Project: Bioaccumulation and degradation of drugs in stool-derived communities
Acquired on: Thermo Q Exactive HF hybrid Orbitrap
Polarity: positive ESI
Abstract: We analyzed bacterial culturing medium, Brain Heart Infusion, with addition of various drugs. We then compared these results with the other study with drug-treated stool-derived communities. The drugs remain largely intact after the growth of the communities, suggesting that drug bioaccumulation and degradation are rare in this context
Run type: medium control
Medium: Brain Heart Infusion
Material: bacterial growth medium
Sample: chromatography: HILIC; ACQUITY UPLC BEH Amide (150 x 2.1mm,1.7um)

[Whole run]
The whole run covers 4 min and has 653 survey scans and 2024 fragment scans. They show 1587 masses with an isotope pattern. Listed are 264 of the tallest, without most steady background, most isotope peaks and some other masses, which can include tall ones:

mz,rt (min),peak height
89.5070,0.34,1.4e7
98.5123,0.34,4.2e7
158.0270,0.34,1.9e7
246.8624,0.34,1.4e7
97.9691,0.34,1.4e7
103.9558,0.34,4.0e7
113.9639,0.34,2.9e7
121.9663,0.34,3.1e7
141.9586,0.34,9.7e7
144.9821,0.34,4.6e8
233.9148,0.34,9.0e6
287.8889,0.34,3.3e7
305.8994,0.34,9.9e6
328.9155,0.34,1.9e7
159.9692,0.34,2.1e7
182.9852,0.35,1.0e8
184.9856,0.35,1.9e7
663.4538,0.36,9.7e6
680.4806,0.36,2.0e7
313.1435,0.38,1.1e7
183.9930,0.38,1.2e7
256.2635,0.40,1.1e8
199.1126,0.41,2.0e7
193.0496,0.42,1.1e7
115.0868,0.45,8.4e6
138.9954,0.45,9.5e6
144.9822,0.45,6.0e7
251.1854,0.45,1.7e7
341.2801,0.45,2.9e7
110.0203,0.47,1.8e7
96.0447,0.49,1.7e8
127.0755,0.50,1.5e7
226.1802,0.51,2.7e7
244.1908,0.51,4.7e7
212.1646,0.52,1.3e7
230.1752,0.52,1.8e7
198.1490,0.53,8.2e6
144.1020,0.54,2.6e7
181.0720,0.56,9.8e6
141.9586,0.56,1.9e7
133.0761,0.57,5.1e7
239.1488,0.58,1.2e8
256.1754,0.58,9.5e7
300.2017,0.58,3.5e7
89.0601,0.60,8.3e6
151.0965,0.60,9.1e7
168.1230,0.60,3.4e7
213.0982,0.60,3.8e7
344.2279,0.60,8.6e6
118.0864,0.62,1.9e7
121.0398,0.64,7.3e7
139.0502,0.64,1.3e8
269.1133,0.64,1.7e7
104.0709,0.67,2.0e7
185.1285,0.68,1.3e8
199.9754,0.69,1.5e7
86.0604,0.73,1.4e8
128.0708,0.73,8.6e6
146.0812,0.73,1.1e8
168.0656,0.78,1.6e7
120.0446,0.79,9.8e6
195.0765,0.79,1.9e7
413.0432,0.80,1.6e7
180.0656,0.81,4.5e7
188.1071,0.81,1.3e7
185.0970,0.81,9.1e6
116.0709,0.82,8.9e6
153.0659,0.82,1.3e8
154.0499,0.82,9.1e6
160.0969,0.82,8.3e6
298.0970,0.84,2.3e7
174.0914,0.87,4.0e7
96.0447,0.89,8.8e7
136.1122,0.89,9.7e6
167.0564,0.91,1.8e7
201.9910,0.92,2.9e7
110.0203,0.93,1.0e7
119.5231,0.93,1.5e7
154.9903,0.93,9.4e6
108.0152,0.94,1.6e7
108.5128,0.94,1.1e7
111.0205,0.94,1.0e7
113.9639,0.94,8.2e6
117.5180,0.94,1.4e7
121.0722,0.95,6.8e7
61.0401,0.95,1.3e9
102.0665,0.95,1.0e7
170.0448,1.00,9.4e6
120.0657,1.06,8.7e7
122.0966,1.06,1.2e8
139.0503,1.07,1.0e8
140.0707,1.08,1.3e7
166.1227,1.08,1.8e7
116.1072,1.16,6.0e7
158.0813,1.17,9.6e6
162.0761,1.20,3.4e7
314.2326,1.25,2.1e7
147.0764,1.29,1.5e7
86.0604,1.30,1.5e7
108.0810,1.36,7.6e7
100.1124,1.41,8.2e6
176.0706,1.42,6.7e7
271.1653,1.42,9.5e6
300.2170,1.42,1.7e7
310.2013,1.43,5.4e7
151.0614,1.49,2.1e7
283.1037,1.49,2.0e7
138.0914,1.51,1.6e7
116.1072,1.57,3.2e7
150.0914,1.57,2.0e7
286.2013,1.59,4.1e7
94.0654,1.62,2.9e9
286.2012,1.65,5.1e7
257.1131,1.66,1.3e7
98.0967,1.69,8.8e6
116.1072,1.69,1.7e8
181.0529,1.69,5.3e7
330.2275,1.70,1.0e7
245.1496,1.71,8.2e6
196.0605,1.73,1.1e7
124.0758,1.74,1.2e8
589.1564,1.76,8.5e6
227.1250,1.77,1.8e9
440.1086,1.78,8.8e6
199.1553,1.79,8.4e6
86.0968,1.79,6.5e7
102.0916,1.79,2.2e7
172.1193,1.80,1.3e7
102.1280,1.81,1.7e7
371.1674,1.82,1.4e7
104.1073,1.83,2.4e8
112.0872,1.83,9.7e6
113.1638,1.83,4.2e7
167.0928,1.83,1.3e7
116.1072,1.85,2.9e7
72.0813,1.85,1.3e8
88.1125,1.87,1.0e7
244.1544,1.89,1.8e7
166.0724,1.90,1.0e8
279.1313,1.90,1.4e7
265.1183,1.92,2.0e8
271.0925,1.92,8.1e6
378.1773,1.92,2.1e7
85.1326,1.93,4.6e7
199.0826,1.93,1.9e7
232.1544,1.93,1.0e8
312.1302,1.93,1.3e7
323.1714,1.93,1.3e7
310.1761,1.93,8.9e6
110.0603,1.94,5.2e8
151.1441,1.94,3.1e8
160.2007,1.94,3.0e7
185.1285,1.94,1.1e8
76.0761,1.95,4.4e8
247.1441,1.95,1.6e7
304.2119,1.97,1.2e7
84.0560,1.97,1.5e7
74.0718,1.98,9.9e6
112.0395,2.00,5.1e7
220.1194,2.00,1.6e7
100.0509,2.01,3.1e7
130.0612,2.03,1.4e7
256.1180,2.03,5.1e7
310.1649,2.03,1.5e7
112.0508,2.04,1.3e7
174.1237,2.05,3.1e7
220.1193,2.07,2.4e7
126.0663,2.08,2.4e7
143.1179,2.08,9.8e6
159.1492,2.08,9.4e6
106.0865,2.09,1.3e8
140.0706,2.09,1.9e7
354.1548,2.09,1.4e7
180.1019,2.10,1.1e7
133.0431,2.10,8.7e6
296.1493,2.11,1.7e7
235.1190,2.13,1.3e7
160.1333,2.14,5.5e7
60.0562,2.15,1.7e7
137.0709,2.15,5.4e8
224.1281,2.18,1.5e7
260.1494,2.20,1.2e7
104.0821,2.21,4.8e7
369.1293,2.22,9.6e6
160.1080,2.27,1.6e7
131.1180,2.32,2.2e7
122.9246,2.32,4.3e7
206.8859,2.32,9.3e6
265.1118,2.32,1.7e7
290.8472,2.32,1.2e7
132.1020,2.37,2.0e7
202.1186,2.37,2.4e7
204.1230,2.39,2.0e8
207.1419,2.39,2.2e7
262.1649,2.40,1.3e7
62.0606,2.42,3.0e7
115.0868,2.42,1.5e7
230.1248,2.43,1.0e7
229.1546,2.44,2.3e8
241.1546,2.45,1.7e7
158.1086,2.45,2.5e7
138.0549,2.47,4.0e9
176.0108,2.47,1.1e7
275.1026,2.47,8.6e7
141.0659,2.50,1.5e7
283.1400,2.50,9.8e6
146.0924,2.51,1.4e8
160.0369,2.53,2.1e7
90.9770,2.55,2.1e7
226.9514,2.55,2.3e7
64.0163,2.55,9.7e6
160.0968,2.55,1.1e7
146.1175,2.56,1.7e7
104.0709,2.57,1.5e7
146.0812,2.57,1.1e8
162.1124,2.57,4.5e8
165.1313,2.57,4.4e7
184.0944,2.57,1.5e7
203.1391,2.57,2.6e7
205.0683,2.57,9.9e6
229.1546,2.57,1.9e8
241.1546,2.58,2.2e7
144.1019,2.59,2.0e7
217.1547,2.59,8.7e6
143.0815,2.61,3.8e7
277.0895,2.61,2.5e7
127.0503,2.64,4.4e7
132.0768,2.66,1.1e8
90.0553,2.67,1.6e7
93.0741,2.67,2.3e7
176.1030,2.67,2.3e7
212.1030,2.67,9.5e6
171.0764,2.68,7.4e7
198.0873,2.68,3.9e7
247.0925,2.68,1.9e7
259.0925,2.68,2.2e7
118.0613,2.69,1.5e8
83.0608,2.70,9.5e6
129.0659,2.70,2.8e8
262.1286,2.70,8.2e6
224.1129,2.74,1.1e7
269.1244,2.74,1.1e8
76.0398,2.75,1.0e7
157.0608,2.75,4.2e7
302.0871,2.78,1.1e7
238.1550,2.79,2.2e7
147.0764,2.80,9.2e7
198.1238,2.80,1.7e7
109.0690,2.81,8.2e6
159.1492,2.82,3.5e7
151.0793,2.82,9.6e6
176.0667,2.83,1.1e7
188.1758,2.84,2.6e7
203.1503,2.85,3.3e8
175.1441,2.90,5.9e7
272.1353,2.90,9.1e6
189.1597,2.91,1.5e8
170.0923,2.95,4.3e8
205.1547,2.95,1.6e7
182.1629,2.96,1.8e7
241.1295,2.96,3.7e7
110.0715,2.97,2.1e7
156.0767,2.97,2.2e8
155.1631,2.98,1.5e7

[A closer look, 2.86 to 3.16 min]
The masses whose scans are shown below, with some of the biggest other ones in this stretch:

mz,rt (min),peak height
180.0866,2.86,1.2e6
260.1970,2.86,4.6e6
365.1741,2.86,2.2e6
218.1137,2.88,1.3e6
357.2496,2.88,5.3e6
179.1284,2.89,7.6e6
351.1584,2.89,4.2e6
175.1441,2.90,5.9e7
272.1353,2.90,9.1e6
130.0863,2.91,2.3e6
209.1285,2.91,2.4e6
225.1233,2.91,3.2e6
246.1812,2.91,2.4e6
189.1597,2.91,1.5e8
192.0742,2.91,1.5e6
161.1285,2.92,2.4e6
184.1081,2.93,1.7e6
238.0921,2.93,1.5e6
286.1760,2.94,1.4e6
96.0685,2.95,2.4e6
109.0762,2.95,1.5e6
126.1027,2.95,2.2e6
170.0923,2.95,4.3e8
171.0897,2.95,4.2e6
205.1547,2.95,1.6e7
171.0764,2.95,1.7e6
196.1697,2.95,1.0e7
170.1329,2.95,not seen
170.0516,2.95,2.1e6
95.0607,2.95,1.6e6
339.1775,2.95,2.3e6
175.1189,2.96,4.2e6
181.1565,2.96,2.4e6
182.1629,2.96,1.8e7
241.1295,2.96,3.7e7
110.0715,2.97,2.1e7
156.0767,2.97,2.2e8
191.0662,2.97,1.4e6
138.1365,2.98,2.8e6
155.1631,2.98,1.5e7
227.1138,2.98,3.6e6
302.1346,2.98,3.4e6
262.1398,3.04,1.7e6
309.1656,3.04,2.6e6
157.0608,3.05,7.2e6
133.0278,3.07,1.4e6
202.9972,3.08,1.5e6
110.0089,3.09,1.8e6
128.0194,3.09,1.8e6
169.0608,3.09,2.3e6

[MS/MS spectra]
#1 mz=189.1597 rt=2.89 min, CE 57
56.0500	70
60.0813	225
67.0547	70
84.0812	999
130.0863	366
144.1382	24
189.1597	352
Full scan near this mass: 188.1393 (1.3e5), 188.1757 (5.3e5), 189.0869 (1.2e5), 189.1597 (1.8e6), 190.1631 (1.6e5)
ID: Nepsilon,nepsilon,nepsilon-trimethyllysine, C9H20N2O2, [M+H]+, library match (level 2). SMILES C[N+](C)(C)CCCCC(N)C(=O)[O-]. Compound class: Organic acids and derivatives / Carboxylic acids and derivatives.
Assigned peaks: 189.1597 precursor; 144.1382 C8H18NO+ (loss of CH3NO); 130.0863 C6H12NO2+ (loss of C3H9N); 84.0812 C5H10N+ (loss of C4H11NO2); 67.0547 C5H7+; 60.0813 C3H10N+ protonated trimethylamine; 56.0500 C3H6N+ (loss of C6H15NO2)

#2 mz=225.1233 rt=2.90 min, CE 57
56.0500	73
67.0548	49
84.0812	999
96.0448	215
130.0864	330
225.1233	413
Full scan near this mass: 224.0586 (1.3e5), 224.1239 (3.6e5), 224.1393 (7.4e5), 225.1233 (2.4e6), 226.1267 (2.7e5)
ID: Composition C11H17N2O3+; not identified further. Confidence 1.00. Class: Carboxylic acids and derivatives.
Assigned peaks: 225.1233 precursor; 130.0864 C6H12NO2+ (loss of C5H5NO); 96.0448 C5H6NO+ (loss of C6H11NO2); 84.0812 C5H10N+ (loss of C6H7NO3); 67.0548 C5H7+ (loss of C6H10N2O3); 56.0500 C3H6N+ (loss of C8H11NO3)

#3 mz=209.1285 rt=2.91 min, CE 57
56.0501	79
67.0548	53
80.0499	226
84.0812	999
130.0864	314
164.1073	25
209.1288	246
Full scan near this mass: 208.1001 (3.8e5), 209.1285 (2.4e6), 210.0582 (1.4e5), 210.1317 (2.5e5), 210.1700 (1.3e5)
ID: Composition C11H17N2O2+; not identified further. Confidence 1.00. Class: Carboxylic acids and derivatives.
Assigned peaks: 209.1288 precursor; 130.0864 C6H12NO2+ (loss of C5H5N); 84.0812 C5H10N+ (loss of C6H7NO2); 80.0499 C5H6N+ (loss of C6H11NO2); 67.0548 C5H7+ (loss of C6H10N2O2); 56.0501 C3H6N+ (loss of C8H11NO2)

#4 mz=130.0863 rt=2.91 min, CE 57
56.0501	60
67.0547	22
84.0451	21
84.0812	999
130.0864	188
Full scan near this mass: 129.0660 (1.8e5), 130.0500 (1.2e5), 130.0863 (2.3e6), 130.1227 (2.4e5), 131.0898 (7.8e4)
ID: Composition C6H12NO2+; not identified further. Confidence 1.00. Class: Carboxylic acids and derivatives.
Assigned peaks: 130.0864 precursor; 84.0812 C5H10N+ (loss of CH2O2); 56.0501 C3H6N+ (loss of C3H6O2)

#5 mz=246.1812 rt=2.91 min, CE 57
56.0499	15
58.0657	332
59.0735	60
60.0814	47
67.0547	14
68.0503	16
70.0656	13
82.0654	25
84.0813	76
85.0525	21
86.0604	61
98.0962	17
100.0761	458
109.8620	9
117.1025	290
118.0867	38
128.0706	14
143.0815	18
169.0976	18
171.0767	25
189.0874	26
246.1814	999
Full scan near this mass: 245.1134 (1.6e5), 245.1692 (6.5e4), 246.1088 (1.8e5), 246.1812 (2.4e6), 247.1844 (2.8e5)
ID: [M]+ of C11H24N3O3; best candidate, uncertain: C[N+](C)(C)CC(=O)NCCCCC(N)C(=O)O. Confidence 0.61. Class: Carboxylic acids and derivatives.
Assigned peaks: 246.1814 precursor; 143.0815 C6H11N2O2+ (loss of C5H13NO); 118.0867 C5H12NO2+ (loss of C6H12N2O); 117.1025 C5H13N2O+ (loss of C6H11NO2); 100.0761 C5H10NO+ (loss of C6H14N2O2); 86.0604 C4H8NO+ (loss of C7H16N2O2); 84.0813 C5H10N+ (loss of C6H14N2O3); 82.0654 C5H8N+ (loss of C6H16N2O3); 60.0814 C3H10N+ (loss of C8H14N2O3); 58.0657 C3H8N+ (loss of C8H16N2O3)
Structure candidates for C11H24N3O3 [M]+, most likely first: C[N+](C)(C)CC(=O)NCCCCC(N)C(=O)O 0.61; C[N+](C)(C)CC(=O)NC(CCCCN)C(=O)O (in silico) 0.05; not listed 0.34

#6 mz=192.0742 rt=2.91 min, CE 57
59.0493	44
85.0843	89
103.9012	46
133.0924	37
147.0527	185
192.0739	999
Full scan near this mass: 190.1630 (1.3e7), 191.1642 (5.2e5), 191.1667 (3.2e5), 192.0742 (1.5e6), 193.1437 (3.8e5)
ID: Tentative composition C7H11N3NaO2+. Confidence 0.51.
Assigned peaks: 192.0739 precursor; 147.0527 C6H8N2NaO+ (loss of CH3NO); 59.0493 C3H7O+ (loss of C4H4N3NaO)
Structure candidates for C7H11N3O2 [M+Na]+, most likely first: 1-Methyl-L-histidine, Cn1cnc(CC(N)C(=O)O)c1 0.24; not listed 0.76

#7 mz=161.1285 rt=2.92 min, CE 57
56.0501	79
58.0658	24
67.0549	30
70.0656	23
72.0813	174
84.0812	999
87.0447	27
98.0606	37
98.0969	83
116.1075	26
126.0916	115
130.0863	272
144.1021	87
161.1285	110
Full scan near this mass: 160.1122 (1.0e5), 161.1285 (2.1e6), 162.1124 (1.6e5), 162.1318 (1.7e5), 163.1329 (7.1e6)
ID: Level 2: N-Methyllysine | C7H16N2O2 | [M+H]+ | CNCCCCC(N)C(=O)O. Belongs to Organic acids and derivatives / Carboxylic acids and derivatives.
Assigned peaks: 161.1285 precursor; 144.1021 C7H14NO2+ (loss of NH3); 130.0863 C6H12NO2+ (loss of CH5N); 116.1075 C6H14NO+ (loss of CH3NO); 98.0969 C6H12N+ (loss of CH5NO2); 84.0812 C5H10N+ (loss of C2H7NO2); 67.0549 C5H7+; 56.0501 C3H6N+ (loss of C4H11NO2)

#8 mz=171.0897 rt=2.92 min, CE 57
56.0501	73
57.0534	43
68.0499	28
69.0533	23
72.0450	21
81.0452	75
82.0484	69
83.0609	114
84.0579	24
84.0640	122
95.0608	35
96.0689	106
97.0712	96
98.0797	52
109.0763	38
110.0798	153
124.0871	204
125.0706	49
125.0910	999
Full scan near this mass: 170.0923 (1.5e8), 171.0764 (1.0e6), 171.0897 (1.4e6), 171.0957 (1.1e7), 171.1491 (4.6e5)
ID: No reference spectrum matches. Formula: undetermined. By mass alone: 124.0871 C6H10N3+, 83.0609 C4H7N2+, 81.0452 C4H5N2+, 56.0501 C3H6N+. The spectrum may be mixed.

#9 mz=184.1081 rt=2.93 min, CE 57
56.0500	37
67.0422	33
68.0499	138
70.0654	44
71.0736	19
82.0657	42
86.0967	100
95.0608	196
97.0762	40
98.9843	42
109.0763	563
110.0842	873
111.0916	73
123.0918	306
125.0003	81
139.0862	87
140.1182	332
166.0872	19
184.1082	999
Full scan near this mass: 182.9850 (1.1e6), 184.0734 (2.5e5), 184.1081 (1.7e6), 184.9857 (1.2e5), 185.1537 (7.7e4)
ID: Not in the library, but it fragments like 1-Methyl-L-histidine (Cn1cnc(CC(N)C(=O)O)c1) offset by +14.0157 = +CH2. So [M+H]+ of C8H13N3O2. Likely change: one more CH2 (methylated form or homolog). The formula is firmer than the structure.
Assigned peaks: 184.1082 precursor; 140.1182 C7H14N3+ (loss of CO2); 139.0862 C7H11N2O+ (loss of CH3NO); 123.0918 C7H11N2+ (loss of CH3NO2); 111.0916 C6H11N2+ (loss of C2H3NO2); 109.0763 C6H9N2+ (loss of C2H5NO2); 97.0762 C5H9N2+ (loss of C3H5NO2); 95.0608 C5H7N2+ (loss of C3H7NO2); 82.0657 C5H8N+ (loss of C3H6N2O2); 70.0654 C4H8N+ (loss of C4H6N2O2); 68.0499 C4H6N+ (loss of C4H8N2O2); 56.0500 C3H6N+ (loss of C5H8N2O2)

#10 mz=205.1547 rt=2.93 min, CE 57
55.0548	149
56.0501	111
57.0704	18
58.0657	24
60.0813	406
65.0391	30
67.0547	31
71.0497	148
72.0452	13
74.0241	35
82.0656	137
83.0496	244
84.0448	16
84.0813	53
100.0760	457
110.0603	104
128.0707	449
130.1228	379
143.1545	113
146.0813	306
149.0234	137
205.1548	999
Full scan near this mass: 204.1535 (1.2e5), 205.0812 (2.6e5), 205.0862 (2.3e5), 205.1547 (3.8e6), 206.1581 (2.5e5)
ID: Composition C9H21N2O3+; not identified further. Confidence 1.00. Class: Carboxylic acids and derivatives.
Assigned peaks: 205.1548 precursor; 146.0813 C6H12NO3+ (loss of C3H9N); 143.1545 C8H19N2+ (loss of CH2O3); 130.1228 C7H16NO+ (loss of C2H5NO2); 128.0707 C6H10NO2+; 110.0603 C6H8NO+; 100.0760 C5H10NO+ (loss of C4H11NO2); 84.0813 C5H10N+ (loss of C4H11NO3); 83.0496 C5H7O+; 82.0656 C5H8N+; 74.0241 C2H4NO2+ (loss of C7H17NO); 71.0497 C4H7O+ (loss of C5H14N2O2); 67.0547 C5H7+; 65.0391 C5H5+; 60.0813 C3H10N+ (loss of C6H11NO3); 58.0657 C3H8N+ (loss of C6H13NO3); 56.0501 C3H6N+ (loss of C6H15NO3); 55.0548 C4H7+ (loss of C5H14N2O3)

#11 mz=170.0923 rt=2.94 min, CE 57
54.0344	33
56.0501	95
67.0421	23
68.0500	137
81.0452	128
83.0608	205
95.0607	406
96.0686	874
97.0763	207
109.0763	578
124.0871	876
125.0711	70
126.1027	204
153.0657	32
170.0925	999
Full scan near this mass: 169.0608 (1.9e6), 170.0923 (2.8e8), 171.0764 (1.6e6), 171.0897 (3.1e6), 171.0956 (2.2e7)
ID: Composition C7H12N3O2+; not identified further. Confidence 1.00. Class: Carboxylic acids and derivatives.
Assigned peaks: 170.0925 precursor; 126.1027 C6H12N3+ (loss of CO2); 125.0711 C6H9N2O+ (loss of CH3NO); 124.0871 C6H10N3+ (loss of CH2O2); 109.0763 C6H9N2+ (loss of CH3NO2); 97.0763 C5H9N2+ (loss of C2H3NO2); 95.0607 C5H7N2+ (loss of C2H5NO2); 83.0608 C4H7N2+ (loss of C3H5NO2); 81.0452 C4H5N2+ (loss of C3H7NO2); 68.0500 C4H6N+ (loss of C3H6N2O2); 56.0501 C3H6N+ (loss of C4H6N2O2)

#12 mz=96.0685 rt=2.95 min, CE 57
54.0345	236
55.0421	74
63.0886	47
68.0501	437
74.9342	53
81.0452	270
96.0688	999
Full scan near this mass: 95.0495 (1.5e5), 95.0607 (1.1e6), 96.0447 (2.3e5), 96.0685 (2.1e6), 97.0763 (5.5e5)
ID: Elutes with scan 11, whose fragments include this mass, so it may be a piece broken off in the ion source. Without that clue: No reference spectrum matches. Formula: undetermined. By mass alone: 81.0452 C4H5N2+, 68.0501 C4H6N+.

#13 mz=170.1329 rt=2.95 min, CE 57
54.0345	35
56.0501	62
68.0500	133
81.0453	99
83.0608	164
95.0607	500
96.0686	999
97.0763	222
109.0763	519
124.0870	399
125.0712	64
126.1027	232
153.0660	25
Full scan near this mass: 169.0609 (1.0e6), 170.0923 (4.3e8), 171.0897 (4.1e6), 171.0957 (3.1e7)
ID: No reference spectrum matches. Formula: undetermined. The spectrum may be mixed.

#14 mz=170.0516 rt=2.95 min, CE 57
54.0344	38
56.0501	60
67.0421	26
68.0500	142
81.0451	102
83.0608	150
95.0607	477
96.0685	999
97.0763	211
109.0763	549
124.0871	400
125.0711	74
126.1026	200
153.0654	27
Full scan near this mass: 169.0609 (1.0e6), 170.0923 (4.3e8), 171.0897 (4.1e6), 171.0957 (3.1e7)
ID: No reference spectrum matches. Formula: undetermined. By mass alone: 125.0711 C6H9N2O+, 109.0763 C6H9N2+, 97.0763 C5H9N2+, 95.0607 C5H7N2+, 83.0608 C4H7N2+, 81.0451 C4H5N2+. The spectrum may be mixed.

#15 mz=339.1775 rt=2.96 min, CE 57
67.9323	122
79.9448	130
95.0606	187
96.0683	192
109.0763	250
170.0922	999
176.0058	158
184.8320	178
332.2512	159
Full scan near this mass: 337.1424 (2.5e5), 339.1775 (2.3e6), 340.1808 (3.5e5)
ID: Likely 1-Methyl-L-histidine, Cn1cnc(CC(N)C(=O)O)c1 (C7H11N3O2, [2M+H]+). Confidence 0.81. Class: Carboxylic acids and derivatives. Another ion of the same compound would help confirm this.
Assigned peaks: 170.0922 C7H12N3O2+ (loss of C7H11N3O2); 109.0763 C6H9N2+; 95.0606 C5H7N2+ from *Cc1cn(C)cn1

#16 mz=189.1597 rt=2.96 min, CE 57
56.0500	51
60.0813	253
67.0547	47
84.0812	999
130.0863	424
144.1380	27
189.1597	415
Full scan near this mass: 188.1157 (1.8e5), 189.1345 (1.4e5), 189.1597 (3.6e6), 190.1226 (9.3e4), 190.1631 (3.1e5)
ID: Nepsilon,nepsilon,nepsilon-trimethyllysine, C9H20N2O2, [M+H]+, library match (level 2). SMILES C[N+](C)(C)CCCCC(N)C(=O)[O-]. Belongs to Carboxylic acids and derivatives.
Assigned peaks: 189.1597 precursor; 144.1380 C8H18NO+ (loss of CH3NO); 130.0863 C6H12NO2+ (loss of C3H9N); 84.0812 C5H10N+ (loss of C4H11NO2); 67.0547 C5H7+; 60.0813 C3H10N+ protonated trimethylamine; 56.0500 C3H6N+ (loss of C6H15NO2)

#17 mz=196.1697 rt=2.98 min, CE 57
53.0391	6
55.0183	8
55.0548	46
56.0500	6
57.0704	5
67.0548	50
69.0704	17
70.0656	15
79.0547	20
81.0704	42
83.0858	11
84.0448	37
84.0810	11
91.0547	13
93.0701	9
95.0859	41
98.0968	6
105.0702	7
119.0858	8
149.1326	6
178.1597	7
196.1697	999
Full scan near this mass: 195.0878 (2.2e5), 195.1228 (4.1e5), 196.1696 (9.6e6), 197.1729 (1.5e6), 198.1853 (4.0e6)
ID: Ion C12H22NO+, likely [M+H]+ of C12H21NO; structure open. Confidence 0.75.
Assigned peaks: 196.1697 precursor; 178.1597 C12H20N+ (loss of H2O); 149.1326 C11H17+ (loss of CH5NO); 119.0858 C9H11+; 105.0702 C8H9+; 98.0968 C6H12N+ (loss of C6H10O); 95.0859 C7H11+ (loss of C5H11NO); 93.0701 C7H9+ (loss of C5H13NO); 91.0547 C7H7+; 84.0810 C5H10N+ (loss of C7H12O); 84.0448 C4H6NO+ (loss of C8H16); 83.0858 C6H11+ (loss of C6H11NO); 81.0704 C6H9+ (loss of C6H13NO); 79.0547 C6H7+ (loss of C6H15NO); 70.0656 C4H8N+ (loss of C8H14O); 69.0704 C5H9+ (loss of C7H13NO); 67.0548 C5H7+ (loss of C7H15NO); 57.0704 C4H9+ (loss of C8H13NO); 56.0500 C3H6N+ (loss of C9H16O); 55.0548 C4H7+ (loss of C8H15NO); 55.0183 C3H3O+ (loss of C9H19N); 53.0391 C4H5+ (loss of C8H17NO)
Structure candidates for C12H21NO [M+H]+, most likely first: 5-[(E)-oct-1-enyl]pyrrolidin-2-one, CCCCCCC=CC1CCC(=O)N1 0.16; not listed 0.84

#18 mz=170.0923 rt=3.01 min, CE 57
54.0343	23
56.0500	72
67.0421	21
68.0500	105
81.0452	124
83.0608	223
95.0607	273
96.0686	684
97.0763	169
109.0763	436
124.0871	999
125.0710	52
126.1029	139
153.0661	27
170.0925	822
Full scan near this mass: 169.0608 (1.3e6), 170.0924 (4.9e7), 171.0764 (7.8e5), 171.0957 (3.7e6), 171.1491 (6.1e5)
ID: Elutes with scan 15, and the two masses fit one molecule, C7H11N3O2, as [2M+H]+ there and [M+H]+ here. 1-Methyl-L-histidine, C7H11N3O2, [M+H]+, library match (level 2). SMILES Cn1cnc(CC(N)C(=O)O)c1 The spectrum does not separate it from 3-methylhistidine (Cn1cncc1CC(N)C(=O)O). Belongs to Organic acids and derivatives / Carboxylic acids and derivatives.
Assigned peaks: 170.0925 precursor; 153.0661 C7H9N2O2+ (loss of NH3); 126.1029 C6H12N3+ (loss of CO2); 125.0710 C6H9N2O+ (loss of CH3NO); 124.0871 C6H10N3+ (loss of CH2O2); 109.0763 C6H9N2+ (loss of CH3NO2); 97.0763 C5H9N2+ (loss of C2H3NO2); 95.0607 C5H7N2+ (loss of C2H5NO2); 83.0608 C4H7N2+ (loss of C3H5NO2); 81.0452 C4H5N2+ (loss of C3H7NO2); 68.0500 C4H6N+ (loss of C3H6N2O2); 56.0500 C3H6N+ (loss of C4H6N2O2); 54.0343 C3H4N+ (loss of C4H8N2O2)

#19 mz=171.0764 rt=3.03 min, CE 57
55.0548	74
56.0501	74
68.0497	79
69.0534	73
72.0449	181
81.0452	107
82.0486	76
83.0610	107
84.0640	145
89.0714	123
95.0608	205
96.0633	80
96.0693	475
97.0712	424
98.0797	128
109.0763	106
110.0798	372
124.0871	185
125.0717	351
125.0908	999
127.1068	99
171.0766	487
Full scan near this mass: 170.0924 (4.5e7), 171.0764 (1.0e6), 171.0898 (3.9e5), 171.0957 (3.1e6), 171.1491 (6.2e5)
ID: Ion C7H11N2O3+, likely [M+H]+ of C7H10N2O3; structure open. The spectrum may be mixed.

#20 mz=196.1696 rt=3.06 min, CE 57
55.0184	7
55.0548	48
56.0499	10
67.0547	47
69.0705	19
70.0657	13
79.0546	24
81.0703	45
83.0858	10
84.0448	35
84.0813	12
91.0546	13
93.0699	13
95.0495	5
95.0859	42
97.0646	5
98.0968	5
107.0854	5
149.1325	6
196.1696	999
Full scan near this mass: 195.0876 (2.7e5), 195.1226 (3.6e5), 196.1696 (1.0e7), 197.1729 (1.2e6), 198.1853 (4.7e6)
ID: Ion C12H22NO+, likely [M+H]+ of C12H21NO; structure open. Confidence 0.75.
Assigned peaks: 196.1696 precursor; 149.1325 C11H17+ (loss of CH5NO); 107.0854 C8H11+ (loss of C4H11NO); 98.0968 C6H12N+ (loss of C6H10O); 97.0646 C6H9O+ (loss of C6H13N); 95.0859 C7H11+ (loss of C5H11NO); 95.0495 C6H7O+ (loss of C6H15N); 93.0699 C7H9+ (loss of C5H13NO); 91.0546 C7H7+; 84.0813 C5H10N+ (loss of C7H12O); 84.0448 C4H6NO+ (loss of C8H16); 83.0858 C6H11+ (loss of C6H11NO); 81.0703 C6H9+ (loss of C6H13NO); 79.0546 C6H7+ (loss of C6H15NO); 70.0657 C4H8N+ (loss of C8H14O); 69.0705 C5H9+ (loss of C7H13NO); 67.0547 C5H7+ (loss of C7H15NO); 56.0499 C3H6N+ (loss of C9H16O); 55.0548 C4H7+ (loss of C8H15NO); 55.0184 C3H3O+ (loss of C9H19N)
Structure candidates for C12H21NO [M+H]+, most likely first: 5-[(E)-oct-1-enyl]pyrrolidin-2-one, CCCCCCC=CC1CCC(=O)N1 0.17; not listed 0.83

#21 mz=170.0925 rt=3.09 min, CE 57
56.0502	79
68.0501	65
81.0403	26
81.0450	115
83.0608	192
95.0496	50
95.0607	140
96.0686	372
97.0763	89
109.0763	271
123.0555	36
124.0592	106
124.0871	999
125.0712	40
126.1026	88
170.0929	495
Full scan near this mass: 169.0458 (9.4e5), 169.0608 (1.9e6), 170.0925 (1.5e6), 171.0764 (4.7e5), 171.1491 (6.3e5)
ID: Elutes with scan 15, and together they fit one molecule, C7H11N3O2, as [2M+H]+ there and [M+H]+ here. C7H11N3O2, seen as [M+H]+. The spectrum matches 1-Methyl-L-histidine, Cn1cnc(CC(N)C(=O)O)c1 (MSI level 2). Could also be 3-methylhistidine (Cn1cncc1CC(N)C(=O)O). Compound class: Carboxylic acids and derivatives.
Assigned peaks: 170.0929 precursor; 126.1026 C6H12N3+ (loss of CO2); 125.0712 C6H9N2O+ (loss of CH3NO); 124.0871 C6H10N3+ (loss of CH2O2); 109.0763 C6H9N2+ (loss of CH3NO2); 97.0763 C5H9N2+ (loss of C2H3NO2); 95.0607 C5H7N2+ (loss of C2H5NO2); 83.0608 C4H7N2+ (loss of C3H5NO2); 68.0501 C4H6N+ (loss of C3H6N2O2); 56.0502 C3H6N+ (loss of C4H6N2O2)

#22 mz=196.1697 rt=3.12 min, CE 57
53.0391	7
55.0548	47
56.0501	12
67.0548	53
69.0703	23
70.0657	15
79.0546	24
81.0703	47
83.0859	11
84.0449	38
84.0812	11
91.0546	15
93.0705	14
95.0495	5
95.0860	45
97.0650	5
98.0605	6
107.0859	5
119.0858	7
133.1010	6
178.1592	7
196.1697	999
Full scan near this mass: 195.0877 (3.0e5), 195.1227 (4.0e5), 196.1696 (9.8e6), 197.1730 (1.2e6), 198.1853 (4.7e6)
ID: Ion C12H22NO+, likely [M+H]+ of C12H21NO; structure open. Confidence 0.74.
Assigned peaks: 196.1697 precursor; 178.1592 C12H20N+ (loss of H2O); 133.1010 C10H13+; 119.0858 C9H11+; 107.0859 C8H11+ (loss of C4H11NO); 98.0605 C5H8NO+ (loss of C7H14); 97.0650 C6H9O+ (loss of C6H13N); 95.0860 C7H11+ (loss of C5H11NO); 95.0495 C6H7O+ (loss of C6H15N); 93.0705 C7H9+ (loss of C5H13NO); 91.0546 C7H7+; 84.0812 C5H10N+ (loss of C7H12O); 84.0449 C4H6NO+ (loss of C8H16); 83.0859 C6H11+ (loss of C6H11NO); 81.0703 C6H9+ (loss of C6H13NO); 79.0546 C6H7+ (loss of C6H15NO); 70.0657 C4H8N+ (loss of C8H14O); 69.0703 C5H9+ (loss of C7H13NO); 67.0548 C5H7+ (loss of C7H15NO); 56.0501 C3H6N+ (loss of C9H16O); 55.0548 C4H7+ (loss of C8H15NO); 53.0391 C4H5+ (loss of C8H17NO)
Structure candidates for C12H21NO [M+H]+, most likely first: 5-[(E)-oct-1-enyl]pyrrolidin-2-one, CCCCCCC=CC1CCC(=O)N1 0.16; not listed 0.84

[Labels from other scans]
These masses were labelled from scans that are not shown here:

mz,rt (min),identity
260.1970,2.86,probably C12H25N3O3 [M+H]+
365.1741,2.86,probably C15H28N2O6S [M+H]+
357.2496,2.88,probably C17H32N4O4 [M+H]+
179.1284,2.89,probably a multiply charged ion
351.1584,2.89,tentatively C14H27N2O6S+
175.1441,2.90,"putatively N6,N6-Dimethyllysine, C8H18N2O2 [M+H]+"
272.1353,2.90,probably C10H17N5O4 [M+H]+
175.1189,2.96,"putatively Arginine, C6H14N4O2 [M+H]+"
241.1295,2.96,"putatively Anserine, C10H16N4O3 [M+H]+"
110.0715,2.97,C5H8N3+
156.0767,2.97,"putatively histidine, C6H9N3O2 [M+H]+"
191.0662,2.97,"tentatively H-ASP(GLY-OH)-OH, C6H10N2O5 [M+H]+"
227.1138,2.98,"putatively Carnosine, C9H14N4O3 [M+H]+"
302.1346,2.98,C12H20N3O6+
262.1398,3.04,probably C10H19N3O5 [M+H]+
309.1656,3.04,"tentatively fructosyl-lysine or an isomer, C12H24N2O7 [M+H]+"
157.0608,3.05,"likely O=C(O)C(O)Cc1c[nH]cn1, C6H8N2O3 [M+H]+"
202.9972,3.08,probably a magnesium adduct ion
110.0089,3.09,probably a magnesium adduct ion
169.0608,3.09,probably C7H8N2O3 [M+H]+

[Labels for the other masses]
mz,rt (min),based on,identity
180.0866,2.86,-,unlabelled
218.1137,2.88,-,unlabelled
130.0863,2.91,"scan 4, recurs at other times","C6H12NO2+ (perhaps background, or a peak's tail)"
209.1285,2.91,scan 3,C11H17N2O2+
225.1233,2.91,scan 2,C11H17N2O3+
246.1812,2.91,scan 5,"tentatively C[N+](C)(C)CC(=O)NCCCCC(N)C(=O)O, C11H24N3O3 [M]+"
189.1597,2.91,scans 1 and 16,"putatively Nepsilon,nepsilon,nepsilon-trimethyllysine, C9H20N2O2 [M+H]+"
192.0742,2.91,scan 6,tentatively C7H11N3NaO2+
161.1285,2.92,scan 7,"putatively N-Methyllysine, C7H16N2O2 [M+H]+"
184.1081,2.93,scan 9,probably C8H13N3O2 [M+H]+
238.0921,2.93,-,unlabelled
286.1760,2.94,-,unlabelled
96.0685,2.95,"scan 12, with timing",probably an in-source fragment of the molecule that gives 170.0923 (putatively 1-Methyl-L-histidine or an isomer)
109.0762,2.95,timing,probably an in-source fragment of the molecule that gives 170.0923 (putatively 1-Methyl-L-histidine or an isomer)
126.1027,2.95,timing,probably an in-source fragment of the molecule that gives 170.0923 (putatively 1-Methyl-L-histidine or an isomer)
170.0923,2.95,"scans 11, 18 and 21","putatively 1-Methyl-L-histidine or an isomer, C7H11N3O2 [M+H]+"
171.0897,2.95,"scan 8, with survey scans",probably an isotope peak of 170.0923
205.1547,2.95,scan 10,C9H21N2O3+
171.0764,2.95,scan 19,probably C7H10N2O3 [M+H]+ (the spectrum may be mixed)
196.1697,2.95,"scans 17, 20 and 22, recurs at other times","probably C12H21NO [M+H]+ (perhaps background, or a peak's tail)"
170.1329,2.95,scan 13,unlabelled
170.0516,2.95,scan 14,unlabelled
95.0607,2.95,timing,probably an in-source fragment of the molecule that gives 170.0923 (putatively 1-Methyl-L-histidine or an isomer)
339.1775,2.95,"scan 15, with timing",probably [2M+H]+ of the molecule that gives 170.0923 (putatively 1-Methyl-L-histidine or an isomer)
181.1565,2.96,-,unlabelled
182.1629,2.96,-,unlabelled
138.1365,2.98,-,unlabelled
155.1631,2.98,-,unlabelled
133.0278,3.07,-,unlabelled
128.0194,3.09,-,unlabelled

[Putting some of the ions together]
- At 2.95 min, 6 masses probably come from one molecule, putatively 1-Methyl-L-histidine or an isomer (C7H11N3O2): 170.0923 [M+H]+, 339.1775 [2M+H]+, 95.0607 fragment, 96.0685 fragment, 109.0762 fragment and 126.1027 fragment.